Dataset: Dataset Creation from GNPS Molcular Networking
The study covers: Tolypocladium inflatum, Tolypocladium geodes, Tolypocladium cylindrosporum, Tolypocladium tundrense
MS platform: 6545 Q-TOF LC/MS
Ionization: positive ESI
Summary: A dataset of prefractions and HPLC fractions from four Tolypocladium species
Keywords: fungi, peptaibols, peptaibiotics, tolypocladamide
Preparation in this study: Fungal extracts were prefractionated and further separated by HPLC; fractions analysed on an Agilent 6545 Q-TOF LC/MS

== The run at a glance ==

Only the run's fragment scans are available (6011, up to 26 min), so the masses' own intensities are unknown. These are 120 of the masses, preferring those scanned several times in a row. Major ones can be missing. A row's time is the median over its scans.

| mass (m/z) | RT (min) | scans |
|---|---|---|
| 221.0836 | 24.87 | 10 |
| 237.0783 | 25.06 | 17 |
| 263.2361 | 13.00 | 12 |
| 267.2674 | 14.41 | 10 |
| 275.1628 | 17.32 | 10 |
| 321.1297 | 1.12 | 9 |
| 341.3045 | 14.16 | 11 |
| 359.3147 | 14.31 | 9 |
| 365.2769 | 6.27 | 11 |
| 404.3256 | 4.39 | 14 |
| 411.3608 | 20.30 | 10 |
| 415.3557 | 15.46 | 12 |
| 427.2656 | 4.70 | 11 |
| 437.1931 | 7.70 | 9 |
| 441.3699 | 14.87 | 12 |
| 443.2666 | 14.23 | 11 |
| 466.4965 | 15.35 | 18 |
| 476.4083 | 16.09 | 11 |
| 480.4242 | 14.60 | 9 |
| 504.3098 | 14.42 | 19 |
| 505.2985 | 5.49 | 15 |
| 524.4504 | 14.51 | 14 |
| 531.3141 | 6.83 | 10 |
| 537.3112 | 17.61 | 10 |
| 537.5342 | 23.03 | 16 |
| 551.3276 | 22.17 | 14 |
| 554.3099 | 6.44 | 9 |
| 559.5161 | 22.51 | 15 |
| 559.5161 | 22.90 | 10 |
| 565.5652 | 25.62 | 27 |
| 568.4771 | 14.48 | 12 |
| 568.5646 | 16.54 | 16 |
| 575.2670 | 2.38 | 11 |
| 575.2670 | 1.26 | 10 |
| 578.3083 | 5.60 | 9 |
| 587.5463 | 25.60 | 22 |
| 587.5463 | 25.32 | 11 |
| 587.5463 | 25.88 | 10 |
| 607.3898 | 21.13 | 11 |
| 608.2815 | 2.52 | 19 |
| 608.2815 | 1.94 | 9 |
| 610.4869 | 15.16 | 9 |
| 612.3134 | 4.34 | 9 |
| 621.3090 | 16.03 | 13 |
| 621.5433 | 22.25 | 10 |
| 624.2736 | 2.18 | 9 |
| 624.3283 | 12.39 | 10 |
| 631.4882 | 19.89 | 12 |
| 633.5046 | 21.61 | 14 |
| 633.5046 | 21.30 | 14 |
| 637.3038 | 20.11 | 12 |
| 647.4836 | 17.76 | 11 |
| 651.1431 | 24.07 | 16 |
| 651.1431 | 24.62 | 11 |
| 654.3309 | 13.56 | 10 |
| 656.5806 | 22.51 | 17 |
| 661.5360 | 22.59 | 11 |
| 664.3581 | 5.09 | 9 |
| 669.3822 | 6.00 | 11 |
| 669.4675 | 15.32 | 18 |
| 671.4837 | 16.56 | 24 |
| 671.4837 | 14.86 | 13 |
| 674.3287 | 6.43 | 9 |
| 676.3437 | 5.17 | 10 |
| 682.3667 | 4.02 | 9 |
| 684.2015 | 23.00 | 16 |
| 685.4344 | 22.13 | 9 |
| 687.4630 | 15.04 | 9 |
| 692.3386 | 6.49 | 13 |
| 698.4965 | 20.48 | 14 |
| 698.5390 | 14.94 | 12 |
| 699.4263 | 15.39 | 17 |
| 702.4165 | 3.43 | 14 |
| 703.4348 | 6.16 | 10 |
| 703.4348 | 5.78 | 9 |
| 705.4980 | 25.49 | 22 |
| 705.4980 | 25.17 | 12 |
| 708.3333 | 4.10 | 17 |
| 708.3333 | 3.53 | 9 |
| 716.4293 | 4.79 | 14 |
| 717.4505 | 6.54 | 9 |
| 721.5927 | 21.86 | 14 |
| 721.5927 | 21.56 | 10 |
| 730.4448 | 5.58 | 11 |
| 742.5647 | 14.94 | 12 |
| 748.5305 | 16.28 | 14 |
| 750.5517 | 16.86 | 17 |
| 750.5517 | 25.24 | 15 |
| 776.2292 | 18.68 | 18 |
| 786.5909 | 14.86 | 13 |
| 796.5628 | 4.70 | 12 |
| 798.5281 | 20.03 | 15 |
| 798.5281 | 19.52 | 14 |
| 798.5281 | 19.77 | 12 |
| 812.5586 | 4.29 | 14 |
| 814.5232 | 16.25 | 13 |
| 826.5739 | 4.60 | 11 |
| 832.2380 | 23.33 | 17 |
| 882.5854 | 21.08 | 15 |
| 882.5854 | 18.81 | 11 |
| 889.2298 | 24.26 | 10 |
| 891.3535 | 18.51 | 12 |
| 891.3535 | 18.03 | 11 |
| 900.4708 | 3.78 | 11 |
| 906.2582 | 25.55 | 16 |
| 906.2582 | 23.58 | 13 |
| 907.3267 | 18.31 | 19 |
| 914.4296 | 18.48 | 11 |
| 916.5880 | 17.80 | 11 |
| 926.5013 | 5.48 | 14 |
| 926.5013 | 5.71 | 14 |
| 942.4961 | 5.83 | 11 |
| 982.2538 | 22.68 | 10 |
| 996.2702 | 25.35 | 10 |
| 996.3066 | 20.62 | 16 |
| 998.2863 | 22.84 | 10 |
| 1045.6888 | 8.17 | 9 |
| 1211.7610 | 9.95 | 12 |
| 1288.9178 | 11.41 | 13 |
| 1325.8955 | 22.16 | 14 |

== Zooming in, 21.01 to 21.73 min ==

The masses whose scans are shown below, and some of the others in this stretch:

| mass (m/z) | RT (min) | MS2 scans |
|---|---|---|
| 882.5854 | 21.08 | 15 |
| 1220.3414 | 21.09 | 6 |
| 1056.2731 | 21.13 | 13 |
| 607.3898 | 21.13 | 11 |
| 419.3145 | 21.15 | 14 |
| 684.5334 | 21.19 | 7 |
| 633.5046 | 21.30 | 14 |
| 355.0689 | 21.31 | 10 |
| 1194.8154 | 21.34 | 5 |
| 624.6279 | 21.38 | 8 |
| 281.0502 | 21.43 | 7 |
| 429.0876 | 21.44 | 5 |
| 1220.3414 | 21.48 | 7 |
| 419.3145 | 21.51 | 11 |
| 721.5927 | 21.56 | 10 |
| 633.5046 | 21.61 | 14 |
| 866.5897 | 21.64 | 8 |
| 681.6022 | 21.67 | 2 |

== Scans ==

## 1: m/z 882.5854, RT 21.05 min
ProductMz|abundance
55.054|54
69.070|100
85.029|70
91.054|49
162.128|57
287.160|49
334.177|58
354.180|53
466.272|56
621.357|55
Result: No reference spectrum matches. No confident formula. Small ions: 162.128 C11H16N+, 91.054 C7H7+, 85.029 C4H5O2+, 69.070 C5H9+, 55.054 C4H7+.

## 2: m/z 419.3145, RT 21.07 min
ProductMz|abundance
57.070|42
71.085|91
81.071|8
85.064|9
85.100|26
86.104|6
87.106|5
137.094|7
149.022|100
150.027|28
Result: Ion formula C26H43O4+; adduct and structure open. This scan alone may not settle the call.

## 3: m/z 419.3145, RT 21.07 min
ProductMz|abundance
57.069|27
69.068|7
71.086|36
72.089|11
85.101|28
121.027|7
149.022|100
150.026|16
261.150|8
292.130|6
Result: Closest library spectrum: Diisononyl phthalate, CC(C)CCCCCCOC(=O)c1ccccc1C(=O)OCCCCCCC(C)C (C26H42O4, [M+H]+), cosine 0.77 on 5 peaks; too weak to name it. Tentative formulas, best first: C26H43O4+ 0.75. Assuming C26H43O4+: fragments: 149.022 C8H5O3+, 85.101 C6H13+, 71.086 C5H11+, 57.069 C4H9+.

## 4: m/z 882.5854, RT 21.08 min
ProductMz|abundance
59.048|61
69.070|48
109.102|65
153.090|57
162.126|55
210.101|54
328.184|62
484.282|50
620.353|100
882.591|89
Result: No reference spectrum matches. No confident formula. Small ions: 69.070 C5H9+, 59.048 C3H7O+.

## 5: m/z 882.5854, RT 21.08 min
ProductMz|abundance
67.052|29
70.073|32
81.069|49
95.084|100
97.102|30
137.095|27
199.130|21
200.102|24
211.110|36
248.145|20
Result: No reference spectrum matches. No confident formula. Small ions: 97.102 C7H13+, 81.069 C6H9+.

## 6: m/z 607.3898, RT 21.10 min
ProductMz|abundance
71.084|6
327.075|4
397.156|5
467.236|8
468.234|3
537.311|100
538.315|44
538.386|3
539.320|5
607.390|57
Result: Tentative composition C38H56O4P+. Confidence 0.74.
Assigned peaks:
397.156 = C23H26O4P+
467.236 = C28H36O4P+
537.311 = C33H46O4P+
607.390 = C38H56O4P+ precursor

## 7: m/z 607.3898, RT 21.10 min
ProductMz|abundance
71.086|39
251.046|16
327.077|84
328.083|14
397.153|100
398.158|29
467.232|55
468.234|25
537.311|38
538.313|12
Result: Tentative composition C38H56O4P+. This scan alone may not settle the call. Confidence 0.73.
Assigned peaks:
71.086 = C5H11+
251.046 = C12H12O4P+
327.077 = C18H16O4P+
467.232 = C28H36O4P+
537.311 = C33H46O4P+

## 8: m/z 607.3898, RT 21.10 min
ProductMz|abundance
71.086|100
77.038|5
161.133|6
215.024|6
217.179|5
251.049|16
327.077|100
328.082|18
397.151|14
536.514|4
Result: Tentative composition C38H56O4P+. This scan alone may not settle the call. Confidence 0.73.
Assigned peaks:
71.086 = C5H11+
77.038 = C6H5+
161.133 = C12H17+
327.077 = C18H16O4P+

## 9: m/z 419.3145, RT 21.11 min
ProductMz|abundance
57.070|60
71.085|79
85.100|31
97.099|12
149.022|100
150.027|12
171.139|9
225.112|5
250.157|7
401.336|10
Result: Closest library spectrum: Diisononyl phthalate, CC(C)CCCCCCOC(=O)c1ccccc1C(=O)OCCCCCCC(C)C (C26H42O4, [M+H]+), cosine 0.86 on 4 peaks; too weak to name it. Tentative formulas, best first: C26H43O4+ 0.79. Top candidate: [M+H]+ of C26H42O4. Assuming C26H43O4+: assigned ions: 225.112 C12H17O4+, 171.139 C10H19O2+, 149.022 C8H5O3+, 85.100 C6H13+, 71.085 C5H11+, 57.070 C4H9+.

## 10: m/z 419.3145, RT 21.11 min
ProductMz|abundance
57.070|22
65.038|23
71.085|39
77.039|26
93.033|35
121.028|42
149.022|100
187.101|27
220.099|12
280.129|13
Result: Likely formula C26H42O4 ([M+H]+, ion C26H43O4+). Confidence 0.84. Likely class: Benzene and substituted derivatives. This scan alone may not settle the call.
Assigned peaks:
57.070 = C4H9+
65.038 = C5H5+
71.085 = C5H11+
77.039 = C6H5+
93.033 = C6H5O+
121.028 = C7H5O2+
Possible structures for C26H42O4 [M+H]+ (probability):
0.08 Diisononyl phthalate, CC(C)CCCCCCOC(=O)c1ccccc1C(=O)OCCCCCCC(C)C
0.06 Octyl decyl phthalate, CCCCCCCCCCOC(=O)c1ccccc1C(=O)OCCCCCCCC
0.04 Dinonyl phthalate, CCCCCCCCCOC(=O)c1ccccc1C(=O)OCCCCCCCCC
0.03 CC(C)CCCCCCCOC(=O)c1ccccc1C(=O)OCCCCCC(C)C
0.79 none of these

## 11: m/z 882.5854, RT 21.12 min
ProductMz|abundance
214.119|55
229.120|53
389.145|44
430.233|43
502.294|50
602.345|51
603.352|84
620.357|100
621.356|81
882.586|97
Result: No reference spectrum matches. No confident formula.

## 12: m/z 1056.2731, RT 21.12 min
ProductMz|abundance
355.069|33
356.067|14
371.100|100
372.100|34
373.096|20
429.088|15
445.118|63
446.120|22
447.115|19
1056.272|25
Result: Reads as siloxane background ion. This scan alone may not settle the call. Confidence 0.93.

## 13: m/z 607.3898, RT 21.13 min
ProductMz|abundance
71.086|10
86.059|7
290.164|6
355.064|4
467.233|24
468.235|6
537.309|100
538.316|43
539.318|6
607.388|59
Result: Tentative composition C38H56O4P+. Confidence 0.74.
Assigned peaks:
71.086 = C5H11+
467.233 = C28H36O4P+
537.309 = C33H46O4P+
607.388 = C38H56O4P+ precursor

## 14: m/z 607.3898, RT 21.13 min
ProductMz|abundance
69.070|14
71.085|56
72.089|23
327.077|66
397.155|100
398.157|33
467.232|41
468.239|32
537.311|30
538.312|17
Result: Tentative composition C38H56O4P+. This scan alone may not settle the call. Confidence 0.73.
Assigned peaks:
69.070 = C5H9+
71.085 = C5H11+
327.077 = C18H16O4P+
397.155 = C23H26O4P+
467.232 = C28H36O4P+
537.311 = C33H46O4P+

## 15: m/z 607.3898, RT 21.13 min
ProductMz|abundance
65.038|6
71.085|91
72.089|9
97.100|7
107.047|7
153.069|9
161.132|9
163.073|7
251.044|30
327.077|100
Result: Tentative composition C38H56O4P+. This scan alone may not settle the call. Confidence 0.73.
Assigned peaks:
65.038 = C5H5+
71.085 = C5H11+
153.069 = C12H9+
161.132 = C12H17+
327.077 = C18H16O4P+

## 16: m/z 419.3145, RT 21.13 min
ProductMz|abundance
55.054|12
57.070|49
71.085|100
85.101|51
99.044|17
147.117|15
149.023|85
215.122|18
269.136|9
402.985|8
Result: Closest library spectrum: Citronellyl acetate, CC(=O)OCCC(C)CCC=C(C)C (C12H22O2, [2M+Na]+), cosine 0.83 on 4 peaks; too weak to name it. Tentative formulas, best first: C26H43O4+ 0.76. Top candidate: [M+H]+ of C26H42O4. Assuming C26H43O4+: peaks explained: 149.023 C8H5O3+, 147.117 C11H15+, 99.044 C5H7O2+, 85.101 C6H13+, 71.085 C5H11+, 57.070 C4H9+, 55.054 C4H7+.

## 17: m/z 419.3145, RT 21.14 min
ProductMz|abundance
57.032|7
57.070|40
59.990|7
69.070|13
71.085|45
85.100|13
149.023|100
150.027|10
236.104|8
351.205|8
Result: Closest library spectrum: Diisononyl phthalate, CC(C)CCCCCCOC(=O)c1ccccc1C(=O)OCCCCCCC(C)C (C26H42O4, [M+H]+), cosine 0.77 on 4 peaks; too weak to name it. Tentative formulas, best first: C26H43O4+ 0.63. Assuming C26H43O4+: fragments: 149.023 C8H5O3+, 71.085 C5H11+, 69.070 C5H9+, 57.070 C4H9+.

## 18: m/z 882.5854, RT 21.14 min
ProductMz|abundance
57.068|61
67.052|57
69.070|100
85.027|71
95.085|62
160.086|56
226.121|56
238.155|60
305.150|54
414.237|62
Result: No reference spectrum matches. No confident formula. Small ions: 160.086 C9H10N3+, 95.085 C7H11+, 69.070 C5H9+.

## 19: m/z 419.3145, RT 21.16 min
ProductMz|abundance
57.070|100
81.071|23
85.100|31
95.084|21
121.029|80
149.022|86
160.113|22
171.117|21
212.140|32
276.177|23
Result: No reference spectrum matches. No confident formula. Small ions: 171.117 C13H15+, 160.113 C11H14N+, 85.100 C6H13+, 57.070 C4H9+.

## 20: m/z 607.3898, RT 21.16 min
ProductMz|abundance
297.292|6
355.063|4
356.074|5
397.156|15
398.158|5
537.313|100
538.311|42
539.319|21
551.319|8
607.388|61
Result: Tentative composition C38H56O4P+. Confidence 0.74.
Assigned peaks:
397.156 = C23H26O4P+
537.313 = C33H46O4P+
607.388 = C38H56O4P+ precursor

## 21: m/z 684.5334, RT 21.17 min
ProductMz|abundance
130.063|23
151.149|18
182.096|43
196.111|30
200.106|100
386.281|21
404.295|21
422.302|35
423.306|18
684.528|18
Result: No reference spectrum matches. No confident formula.

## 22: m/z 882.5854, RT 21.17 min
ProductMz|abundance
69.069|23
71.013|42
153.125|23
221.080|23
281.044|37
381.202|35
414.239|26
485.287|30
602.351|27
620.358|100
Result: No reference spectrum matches. No confident formula. Small ions: 71.013 C3H3O2+, 69.069 C5H9+.

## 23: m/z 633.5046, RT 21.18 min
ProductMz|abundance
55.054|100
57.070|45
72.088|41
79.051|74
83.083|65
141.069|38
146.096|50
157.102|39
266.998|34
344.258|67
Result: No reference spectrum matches. Tentative formulas, best first: C34H69N2O8+ 0.09. Small ions: 157.102 C12H13+, 146.096 C10H12N+, 141.069 C11H9+, 57.070 C4H9+, 55.054 C4H7+.

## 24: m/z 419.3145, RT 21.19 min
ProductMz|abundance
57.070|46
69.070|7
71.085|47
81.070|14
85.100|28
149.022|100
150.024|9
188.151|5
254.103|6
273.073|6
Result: Formula C26H42O4, ion [M+H]+. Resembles Diisononyl phthalate (CC(C)CCCCCCOC(=O)c1ccccc1C(=O)OCCCCCCC(C)C) but not peak for peak; possibly an isomer.
Assigned peaks:
57.070 = C4H9+
71.085 = C5H11+
85.100 = C6H13+
149.022 = C8H5O3+

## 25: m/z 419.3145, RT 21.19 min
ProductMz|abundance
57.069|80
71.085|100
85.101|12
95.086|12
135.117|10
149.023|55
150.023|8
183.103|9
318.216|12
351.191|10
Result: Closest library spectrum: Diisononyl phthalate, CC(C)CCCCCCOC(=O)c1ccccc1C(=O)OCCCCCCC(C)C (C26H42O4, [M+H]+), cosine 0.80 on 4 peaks; too weak to name it. No confident formula. Small ions: 135.117 C10H15+, 95.086 C7H11+, 85.101 C6H13+, 71.085 C5H11+, 57.069 C4H9+.

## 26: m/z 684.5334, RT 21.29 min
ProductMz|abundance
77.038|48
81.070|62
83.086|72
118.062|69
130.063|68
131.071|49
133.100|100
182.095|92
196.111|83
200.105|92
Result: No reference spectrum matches. No confident formula. Small ions: 131.071 C6H11O3+, 83.086 C6H11+, 81.070 C6H9+, 77.038 C6H5+.

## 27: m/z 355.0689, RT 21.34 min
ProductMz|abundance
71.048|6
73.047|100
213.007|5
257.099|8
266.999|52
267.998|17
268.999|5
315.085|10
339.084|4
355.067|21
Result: Reads as siloxane background ion. Confidence 0.95.

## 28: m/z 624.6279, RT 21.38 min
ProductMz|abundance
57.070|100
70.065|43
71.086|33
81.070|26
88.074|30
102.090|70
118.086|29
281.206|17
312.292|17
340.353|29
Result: Ion formula C40H82NO3+; adduct and structure open. Confidence 0.99. Likely class: Fatty Acyls.
Assigned peaks:
57.070 = C4H9+
70.065 = C4H8N+
71.086 = C5H11+
81.070 = C6H9+
102.090 = C5H12NO+
118.086 = C5H12NO2+
Possible structures for C40H81NO3 [M+H]+ (probability):
0.48 2-[2-hydroxyethyl(octadecyl)amino]ethyl octadecanoate, CCCCCCCCCCCCCCCCCCN(CCO)CCOC(=O)CCCCCCCCCCCCCCCCC
0.52 none of these

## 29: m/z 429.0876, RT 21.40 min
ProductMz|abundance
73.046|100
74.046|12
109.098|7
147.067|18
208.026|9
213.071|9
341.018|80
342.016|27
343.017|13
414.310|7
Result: Reads as siloxane background ion. Confidence 0.95.

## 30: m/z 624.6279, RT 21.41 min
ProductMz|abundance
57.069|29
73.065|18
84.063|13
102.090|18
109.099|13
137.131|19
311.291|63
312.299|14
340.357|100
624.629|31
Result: Tentative composition C40H82NO3+. Confidence 0.86.
Assigned peaks:
57.069 = C4H9+
73.065 = C4H9O+
137.131 = C10H17+
340.357 = C22H46NO+
624.629 = C40H82NO3+ precursor
Possible structures for C40H81NO3 [M+H]+ (probability):
0.07 2-[2-hydroxyethyl(octadecyl)amino]ethyl octadecanoate, CCCCCCCCCCCCCCCCCCN(CCO)CCOC(=O)CCCCCCCCCCCCCCCCC
0.93 none of these

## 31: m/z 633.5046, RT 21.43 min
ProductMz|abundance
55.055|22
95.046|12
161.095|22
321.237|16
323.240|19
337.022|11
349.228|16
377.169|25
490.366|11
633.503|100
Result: Tentative composition C34H69N2O8+. This scan alone may not settle the call.

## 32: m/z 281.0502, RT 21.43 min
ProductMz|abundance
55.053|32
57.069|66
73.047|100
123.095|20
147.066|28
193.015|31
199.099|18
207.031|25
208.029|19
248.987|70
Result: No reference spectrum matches. No confident formula. Small ions: 57.069 C4H9+.

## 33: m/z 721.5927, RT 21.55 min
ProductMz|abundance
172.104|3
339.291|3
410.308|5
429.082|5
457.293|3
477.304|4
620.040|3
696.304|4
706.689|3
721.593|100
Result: Tentative composition C42H82NaO7+. This scan alone may not settle the call.

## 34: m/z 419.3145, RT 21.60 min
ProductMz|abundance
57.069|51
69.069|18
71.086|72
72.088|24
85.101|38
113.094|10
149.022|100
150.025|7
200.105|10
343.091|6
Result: Tentative composition C26H43O4+. This scan alone may not settle the call. Confidence 0.87.
Assigned peaks:
57.069 = C4H9+
69.069 = C5H9+
71.086 = C5H11+
85.101 = C6H13+
Possible structures for C26H42O4 [M+H]+ (probability):
0.11 Octyl decyl phthalate, CCCCCCCCCCOC(=O)c1ccccc1C(=O)OCCCCCCCC
0.05 Dinonyl phthalate, CCCCCCCCCOC(=O)c1ccccc1C(=O)OCCCCCCCCC
0.05 Diisononyl phthalate, CC(C)CCCCCCOC(=O)c1ccccc1C(=O)OCCCCCCC(C)C
0.03 1-O-heptyl 2-O-undecyl benzene-1,2-dicarboxylate, CCCCCCCCCCCOC(=O)c1ccccc1C(=O)OCCCCCCC
0.03 bis(3,4,4-trimethylhexyl) benzene-1,2-dicarboxylate, CCC(C)(C)C(C)CCOC(=O)c1ccccc1C(=O)OCCC(C)C(C)(C)CC
0.73 none of these

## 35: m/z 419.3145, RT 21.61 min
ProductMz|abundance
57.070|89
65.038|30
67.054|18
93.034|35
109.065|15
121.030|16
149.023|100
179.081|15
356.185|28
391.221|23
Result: Likely formula C26H42O4 ([M+H]+, ion C26H43O4+). Confidence 0.90. Likely class: Benzene and substituted derivatives.
Assigned peaks:
57.070 = C4H9+
65.038 = C5H5+
67.054 = C5H7+
93.034 = C6H5O+
109.065 = C7H9O+
149.023 = C8H5O3+
Possible structures for C26H42O4 [M+H]+ (probability):
0.06 Diisononyl phthalate, CC(C)CCCCCCOC(=O)c1ccccc1C(=O)OCCCCCCC(C)C
0.04 Octyl decyl phthalate, CCCCCCCCCCOC(=O)c1ccccc1C(=O)OCCCCCCCC
0.90 none of these

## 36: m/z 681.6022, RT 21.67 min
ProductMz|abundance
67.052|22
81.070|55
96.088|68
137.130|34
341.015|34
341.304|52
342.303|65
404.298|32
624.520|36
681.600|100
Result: Ion formula C42H81O6+; adduct and structure open. This scan alone may not settle the call. Much of the strong signal is not assigned to this ion.

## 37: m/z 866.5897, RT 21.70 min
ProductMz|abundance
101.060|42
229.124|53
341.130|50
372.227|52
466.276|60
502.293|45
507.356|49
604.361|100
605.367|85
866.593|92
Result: Tentative composition C48H85NO10P+. This scan alone may not settle the call. Confidence 0.73.
Assigned peaks:
101.060 = C5H9O2+
502.293 = C25H45NO7P+
507.356 = C30H52O4P+
604.361 = C30H55NO9P+
866.593 = C48H85NO10P+ precursor

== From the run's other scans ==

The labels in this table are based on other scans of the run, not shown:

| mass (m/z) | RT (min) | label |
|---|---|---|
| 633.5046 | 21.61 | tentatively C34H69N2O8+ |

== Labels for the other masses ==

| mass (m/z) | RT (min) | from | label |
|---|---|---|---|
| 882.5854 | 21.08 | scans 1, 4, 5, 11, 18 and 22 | unknown |
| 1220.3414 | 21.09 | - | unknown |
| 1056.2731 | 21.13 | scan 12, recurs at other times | probably a siloxane background ion (perhaps background, or a peak's tail) |
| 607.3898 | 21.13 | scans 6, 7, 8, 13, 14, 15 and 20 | tentatively C38H56O4P+ |
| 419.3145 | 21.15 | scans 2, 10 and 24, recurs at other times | tentatively Diisononyl phthalate or an isomer, C26H42O4 [M+H]+, usually a lab contaminant (perhaps background, or a peak's tail) |
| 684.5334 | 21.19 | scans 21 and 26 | unknown |
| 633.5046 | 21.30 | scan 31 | tentatively C34H69N2O8+ |
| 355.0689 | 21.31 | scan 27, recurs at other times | probably a siloxane background ion (perhaps background, or a peak's tail) |
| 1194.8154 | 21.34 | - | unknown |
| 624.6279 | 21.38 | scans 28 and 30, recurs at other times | C40H82NO3+ (perhaps background, or a peak's tail) |
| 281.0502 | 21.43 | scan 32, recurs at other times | unknown (perhaps background, or a peak's tail) |
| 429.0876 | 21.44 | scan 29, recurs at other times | probably a siloxane background ion (perhaps background, or a peak's tail) |
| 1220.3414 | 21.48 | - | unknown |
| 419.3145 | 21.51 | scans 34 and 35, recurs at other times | probably C26H42O4 [M+H]+ (perhaps background, or a peak's tail) |
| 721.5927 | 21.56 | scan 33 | tentatively C42H82NaO7+ |
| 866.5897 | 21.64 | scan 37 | tentatively C48H85NO10P+ |
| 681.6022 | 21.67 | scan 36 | probably C42H81O6+ (the spectrum may be mixed) |